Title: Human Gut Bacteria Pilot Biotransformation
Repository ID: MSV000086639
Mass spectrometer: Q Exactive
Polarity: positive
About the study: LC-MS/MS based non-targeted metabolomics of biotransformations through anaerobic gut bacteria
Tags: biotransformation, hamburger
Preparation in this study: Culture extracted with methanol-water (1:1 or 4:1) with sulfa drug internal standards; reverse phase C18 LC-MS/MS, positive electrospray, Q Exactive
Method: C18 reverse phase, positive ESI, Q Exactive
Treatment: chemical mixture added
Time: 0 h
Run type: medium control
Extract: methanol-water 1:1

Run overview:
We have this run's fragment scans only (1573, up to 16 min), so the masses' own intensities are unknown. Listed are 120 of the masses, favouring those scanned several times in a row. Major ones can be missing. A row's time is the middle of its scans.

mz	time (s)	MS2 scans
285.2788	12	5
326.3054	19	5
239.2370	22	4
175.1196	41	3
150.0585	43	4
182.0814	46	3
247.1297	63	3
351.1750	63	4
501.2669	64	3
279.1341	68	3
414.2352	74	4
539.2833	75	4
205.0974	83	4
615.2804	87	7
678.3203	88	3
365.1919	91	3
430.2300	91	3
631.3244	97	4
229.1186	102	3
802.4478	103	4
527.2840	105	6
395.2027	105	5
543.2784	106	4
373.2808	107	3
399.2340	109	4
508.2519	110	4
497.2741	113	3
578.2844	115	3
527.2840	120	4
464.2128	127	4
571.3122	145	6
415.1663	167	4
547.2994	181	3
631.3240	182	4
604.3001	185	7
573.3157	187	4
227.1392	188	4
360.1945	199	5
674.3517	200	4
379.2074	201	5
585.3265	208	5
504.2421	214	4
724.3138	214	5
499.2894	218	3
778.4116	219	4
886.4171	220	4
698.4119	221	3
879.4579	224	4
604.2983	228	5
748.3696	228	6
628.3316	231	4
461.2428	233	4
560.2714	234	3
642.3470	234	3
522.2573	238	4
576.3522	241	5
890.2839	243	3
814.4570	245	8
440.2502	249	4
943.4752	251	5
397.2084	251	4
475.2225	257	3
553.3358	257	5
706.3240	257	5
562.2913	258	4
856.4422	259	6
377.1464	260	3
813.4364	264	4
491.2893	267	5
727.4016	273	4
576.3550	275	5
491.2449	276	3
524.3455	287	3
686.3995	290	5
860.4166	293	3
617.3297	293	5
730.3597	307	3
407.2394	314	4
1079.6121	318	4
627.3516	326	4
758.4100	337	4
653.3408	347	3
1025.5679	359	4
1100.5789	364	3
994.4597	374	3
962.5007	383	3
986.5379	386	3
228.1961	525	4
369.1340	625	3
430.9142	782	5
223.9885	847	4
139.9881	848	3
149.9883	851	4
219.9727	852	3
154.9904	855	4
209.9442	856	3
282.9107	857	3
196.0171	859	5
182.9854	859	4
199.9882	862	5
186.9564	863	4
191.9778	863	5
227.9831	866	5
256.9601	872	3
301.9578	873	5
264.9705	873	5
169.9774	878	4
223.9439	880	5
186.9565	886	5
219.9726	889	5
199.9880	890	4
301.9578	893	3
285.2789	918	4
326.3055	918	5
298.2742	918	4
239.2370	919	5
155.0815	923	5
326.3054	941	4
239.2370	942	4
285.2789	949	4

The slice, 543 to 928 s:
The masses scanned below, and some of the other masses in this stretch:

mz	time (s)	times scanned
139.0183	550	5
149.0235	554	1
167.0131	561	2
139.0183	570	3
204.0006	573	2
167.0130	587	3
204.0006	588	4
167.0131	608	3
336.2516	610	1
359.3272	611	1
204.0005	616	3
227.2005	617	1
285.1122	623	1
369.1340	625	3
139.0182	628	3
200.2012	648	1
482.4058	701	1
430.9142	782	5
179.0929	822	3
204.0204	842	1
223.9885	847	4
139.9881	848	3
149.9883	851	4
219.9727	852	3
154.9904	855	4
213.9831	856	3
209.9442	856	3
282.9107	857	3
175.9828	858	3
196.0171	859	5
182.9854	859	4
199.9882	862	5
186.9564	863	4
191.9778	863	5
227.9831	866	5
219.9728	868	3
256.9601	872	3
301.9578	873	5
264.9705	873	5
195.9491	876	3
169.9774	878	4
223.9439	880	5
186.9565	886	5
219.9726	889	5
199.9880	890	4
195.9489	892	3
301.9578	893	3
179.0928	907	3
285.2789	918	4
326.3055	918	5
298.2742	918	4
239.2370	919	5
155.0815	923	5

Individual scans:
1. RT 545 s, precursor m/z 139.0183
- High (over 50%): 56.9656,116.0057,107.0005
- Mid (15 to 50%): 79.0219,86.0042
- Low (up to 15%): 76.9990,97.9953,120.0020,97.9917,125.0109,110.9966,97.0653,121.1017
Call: Probably not a sample metabolite as such: calcium adduct ion, CaC4H7N2O+. A better scan would help confirm this. (p = 0.91)

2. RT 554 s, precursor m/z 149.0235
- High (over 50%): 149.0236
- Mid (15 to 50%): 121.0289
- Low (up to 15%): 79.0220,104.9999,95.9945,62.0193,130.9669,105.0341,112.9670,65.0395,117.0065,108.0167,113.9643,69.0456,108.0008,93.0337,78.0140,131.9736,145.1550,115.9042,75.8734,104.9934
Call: Best ion formula, uncertain: C8H5O3+.

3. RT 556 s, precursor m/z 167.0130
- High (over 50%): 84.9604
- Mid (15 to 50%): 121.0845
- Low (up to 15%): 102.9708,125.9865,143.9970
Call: Reads as inorganic or metal-containing ion. A better scan would help confirm this. (p = 0.78)

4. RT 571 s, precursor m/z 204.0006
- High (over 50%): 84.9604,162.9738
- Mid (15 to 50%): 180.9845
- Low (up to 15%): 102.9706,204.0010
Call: Reads as inorganic or metal-containing ion. (p = 0.80)

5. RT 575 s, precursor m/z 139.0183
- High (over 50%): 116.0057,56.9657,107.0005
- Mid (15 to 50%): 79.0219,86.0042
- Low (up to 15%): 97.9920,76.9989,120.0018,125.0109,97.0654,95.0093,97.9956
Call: Probably not a sample metabolite as such: calcium adduct ion, CaC4H7N2O+. A better scan would help confirm this. (p = 0.91)

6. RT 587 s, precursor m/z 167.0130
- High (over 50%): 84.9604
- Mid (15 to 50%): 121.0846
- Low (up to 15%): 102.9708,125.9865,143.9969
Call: Reads as inorganic or metal-containing ion. (p = 0.80)

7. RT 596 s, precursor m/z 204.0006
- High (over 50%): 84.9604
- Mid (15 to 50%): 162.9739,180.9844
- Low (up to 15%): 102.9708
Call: Reads as inorganic or metal-containing ion. (p = 0.80)

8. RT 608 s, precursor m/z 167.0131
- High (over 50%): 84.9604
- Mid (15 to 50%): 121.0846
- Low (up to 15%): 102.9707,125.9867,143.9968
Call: Reads as inorganic or metal-containing ion. (p = 0.80)

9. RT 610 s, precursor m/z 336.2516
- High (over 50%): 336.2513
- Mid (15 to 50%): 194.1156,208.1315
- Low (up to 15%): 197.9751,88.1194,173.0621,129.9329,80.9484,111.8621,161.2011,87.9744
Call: Ion formula C18H35NNaO3+; adduct and structure open. A better scan would help confirm this. (p = 0.90).
Fragment ions: 336.2513: C18H35NNaO3+ (precursor); 208.1315: C10H19NNaO2+; 194.1156: C9H17NNaO2+
Possible structures for C18H35NO3 [M+Na]+ (probability): 0.22 N-palmitoylglycine, CCCCCCCCCCCCCCCC(=O)NCC(=O)O; 0.03 9-(nonanoylamino)nonanoic Acid, CCCCCCCCC(=O)NCCCCCCCCC(=O)O; 0.75 something else

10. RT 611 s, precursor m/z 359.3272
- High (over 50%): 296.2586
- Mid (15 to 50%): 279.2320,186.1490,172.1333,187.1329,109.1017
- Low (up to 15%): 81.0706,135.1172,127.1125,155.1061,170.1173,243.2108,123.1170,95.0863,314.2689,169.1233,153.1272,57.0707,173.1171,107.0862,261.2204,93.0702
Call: Best ion formula, uncertain: C20H43N2O3+. The call may need more than this one scan. (p = 0.62).
Fragment ions: 314.2689: C18H36NO3+ (loss of C2H7N); 296.2586: C18H34NO2+; 187.1329: C10H19O3+; 186.1490: C10H20NO2+; 173.1171: C9H17O3+; 172.1333: C9H18NO2+; 170.1173: C9H16NO2+; 169.1233: C10H17O2+; 155.1061: C9H15O2+; 153.1272: C10H17O+; 135.1172: C10H15+; 127.1125: C8H15O+; 123.1170: C9H15+; 109.1017: C8H13+; 107.0862: C8H11+; 95.0863: C7H11+; 93.0702: C7H9+; 81.0706: C6H9+; 57.0707: C4H9+

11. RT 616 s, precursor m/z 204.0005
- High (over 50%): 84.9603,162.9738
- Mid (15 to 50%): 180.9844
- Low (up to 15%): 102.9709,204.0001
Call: Reads as inorganic or metal-containing ion. (p = 0.80)

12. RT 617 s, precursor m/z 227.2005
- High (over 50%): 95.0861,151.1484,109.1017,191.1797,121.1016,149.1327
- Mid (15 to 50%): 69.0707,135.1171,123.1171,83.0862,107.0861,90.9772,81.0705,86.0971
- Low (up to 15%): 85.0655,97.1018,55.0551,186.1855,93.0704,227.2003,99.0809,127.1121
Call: Precursor loses 2 H2O to 191.1797. By mass alone: 151.1484 C11H19+, 127.1121 C8H15O+, 123.1171 C9H15+, 109.1017 C8H13+, 99.0809 C6H11O+, 97.1018 C7H13+, 95.0861 C7H11+, 83.0862 C6H11+, 81.0705 C6H9+.

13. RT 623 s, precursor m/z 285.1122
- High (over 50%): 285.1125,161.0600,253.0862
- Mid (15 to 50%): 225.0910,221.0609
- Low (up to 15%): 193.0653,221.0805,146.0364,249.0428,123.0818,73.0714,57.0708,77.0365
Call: Ion formula C17H17O4+; adduct and structure open. (p = 1.00).
Fragment ions: 285.1125: C17H17O4+ (precursor); 253.0862: C16H13O3+ (loss of CH4O); 225.0910: C15H13O2+ (loss of C2H4O2); 221.0805: C12H13O4+ (loss of C5H4); 221.0609: C15H9O2+; 193.0653: C14H9O+ (loss of C3H8O3); 161.0600: C10H9O2+

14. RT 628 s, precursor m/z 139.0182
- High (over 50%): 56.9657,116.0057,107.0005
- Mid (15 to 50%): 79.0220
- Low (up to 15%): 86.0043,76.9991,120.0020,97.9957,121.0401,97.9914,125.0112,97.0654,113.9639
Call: Probably not a sample metabolite as such: calcium adduct ion, CaC4H7N2O+. (p = 0.92)

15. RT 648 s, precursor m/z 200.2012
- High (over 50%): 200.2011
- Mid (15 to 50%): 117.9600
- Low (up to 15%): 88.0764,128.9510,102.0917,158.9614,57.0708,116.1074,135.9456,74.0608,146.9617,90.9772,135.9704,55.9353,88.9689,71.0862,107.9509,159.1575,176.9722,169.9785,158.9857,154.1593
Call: Ion formula C12H26NO+; adduct and structure open.

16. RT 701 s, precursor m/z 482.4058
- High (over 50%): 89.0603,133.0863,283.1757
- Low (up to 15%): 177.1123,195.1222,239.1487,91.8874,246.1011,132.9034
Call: C25H56NO7+; most likely C25H52O7 as [M+NH4]+. No structure assigned. (p = 0.92). Likely class: Organooxygen compounds.
Fragment ions: 283.1757: C12H27O7+; 239.1487: C10H23O6+; 195.1222: C8H19O5+
Possible structures for C25H52O7 [M+NH4]+ (probability): 0.28 CCCCCCCCCCCCCOCCOCCOCCOCCOCCOCCO; 0.06 CCCCCCCCCCCC(C)OCCOCCOCCOCCOCCOCCO (in silico); 0.66 something else

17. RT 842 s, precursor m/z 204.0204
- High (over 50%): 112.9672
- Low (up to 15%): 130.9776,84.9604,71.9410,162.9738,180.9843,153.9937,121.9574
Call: Reads as inorganic or metal-containing ion. (p = 0.80)

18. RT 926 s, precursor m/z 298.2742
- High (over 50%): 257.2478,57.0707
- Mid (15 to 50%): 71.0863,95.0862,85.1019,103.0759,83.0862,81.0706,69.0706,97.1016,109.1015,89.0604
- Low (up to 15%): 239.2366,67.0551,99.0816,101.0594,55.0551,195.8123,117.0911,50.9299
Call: Ion formula C18H36NO2+; adduct and structure open. (p = 1.00).
Fragment ions: 257.2478: C16H33O2+ (loss of C2H3N); 239.2366: C16H31O+ (loss of C2H5NO); 117.0911: C6H13O2+; 109.1015: C8H13+; 103.0759: C5H11O2+; 101.0594: C5H9O2+; 99.0816: C6H11O+; 97.1016: C7H13+; 95.0862: C7H11+; 85.1019: C6H13+; 83.0862: C6H11+; 81.0706: C6H9+; 71.0863: C5H11+; 69.0706: C5H9+; 67.0551: C5H7+; 57.0707: C4H9+; 55.0551: C4H7+

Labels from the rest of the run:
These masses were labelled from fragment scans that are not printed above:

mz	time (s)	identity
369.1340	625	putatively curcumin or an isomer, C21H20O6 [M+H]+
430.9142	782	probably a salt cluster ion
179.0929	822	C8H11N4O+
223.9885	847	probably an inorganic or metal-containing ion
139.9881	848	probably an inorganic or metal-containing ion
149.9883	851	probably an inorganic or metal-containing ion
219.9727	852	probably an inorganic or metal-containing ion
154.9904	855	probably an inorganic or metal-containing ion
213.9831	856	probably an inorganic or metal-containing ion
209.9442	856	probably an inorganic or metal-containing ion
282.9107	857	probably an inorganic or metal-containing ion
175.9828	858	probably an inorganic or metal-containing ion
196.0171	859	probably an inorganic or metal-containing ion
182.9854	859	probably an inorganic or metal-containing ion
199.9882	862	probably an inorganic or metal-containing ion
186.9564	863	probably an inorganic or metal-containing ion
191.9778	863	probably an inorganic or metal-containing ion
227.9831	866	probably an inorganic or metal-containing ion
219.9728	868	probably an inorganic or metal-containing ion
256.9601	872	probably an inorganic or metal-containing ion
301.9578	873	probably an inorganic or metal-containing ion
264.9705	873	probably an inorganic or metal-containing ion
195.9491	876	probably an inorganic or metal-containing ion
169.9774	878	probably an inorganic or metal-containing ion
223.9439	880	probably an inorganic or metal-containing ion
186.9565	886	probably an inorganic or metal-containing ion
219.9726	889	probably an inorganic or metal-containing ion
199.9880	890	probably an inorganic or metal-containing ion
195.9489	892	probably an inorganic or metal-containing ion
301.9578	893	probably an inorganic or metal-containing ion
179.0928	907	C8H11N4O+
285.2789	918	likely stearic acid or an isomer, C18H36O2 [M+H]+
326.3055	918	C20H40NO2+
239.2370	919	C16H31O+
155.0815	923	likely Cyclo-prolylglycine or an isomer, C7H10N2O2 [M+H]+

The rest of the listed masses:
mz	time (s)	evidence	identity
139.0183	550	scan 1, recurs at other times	probably a calcium adduct ion (perhaps background, or a peak's tail)
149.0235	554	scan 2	tentatively C8H5O3+
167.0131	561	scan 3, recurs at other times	probably an inorganic or metal-containing ion (perhaps background, or a peak's tail)
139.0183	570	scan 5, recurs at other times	probably a calcium adduct ion (perhaps background, or a peak's tail)
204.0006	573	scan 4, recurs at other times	probably an inorganic or metal-containing ion (perhaps background, or a peak's tail)
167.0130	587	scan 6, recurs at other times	probably an inorganic or metal-containing ion (perhaps background, or a peak's tail)
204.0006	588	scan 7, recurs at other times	probably an inorganic or metal-containing ion (perhaps background, or a peak's tail)
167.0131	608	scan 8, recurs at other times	probably an inorganic or metal-containing ion (perhaps background, or a peak's tail)
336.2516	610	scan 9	probably C18H35NNaO3+
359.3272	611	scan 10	tentatively C20H43N2O3+
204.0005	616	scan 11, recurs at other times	probably an inorganic or metal-containing ion (perhaps background, or a peak's tail)
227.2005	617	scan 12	unassigned
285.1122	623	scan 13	C17H17O4+
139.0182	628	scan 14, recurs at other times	probably a calcium adduct ion (perhaps background, or a peak's tail)
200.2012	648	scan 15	probably C12H26NO+
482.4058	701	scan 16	probably C25H52O7 [M+NH4]+
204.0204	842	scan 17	probably an inorganic or metal-containing ion
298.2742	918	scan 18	C18H36NO2+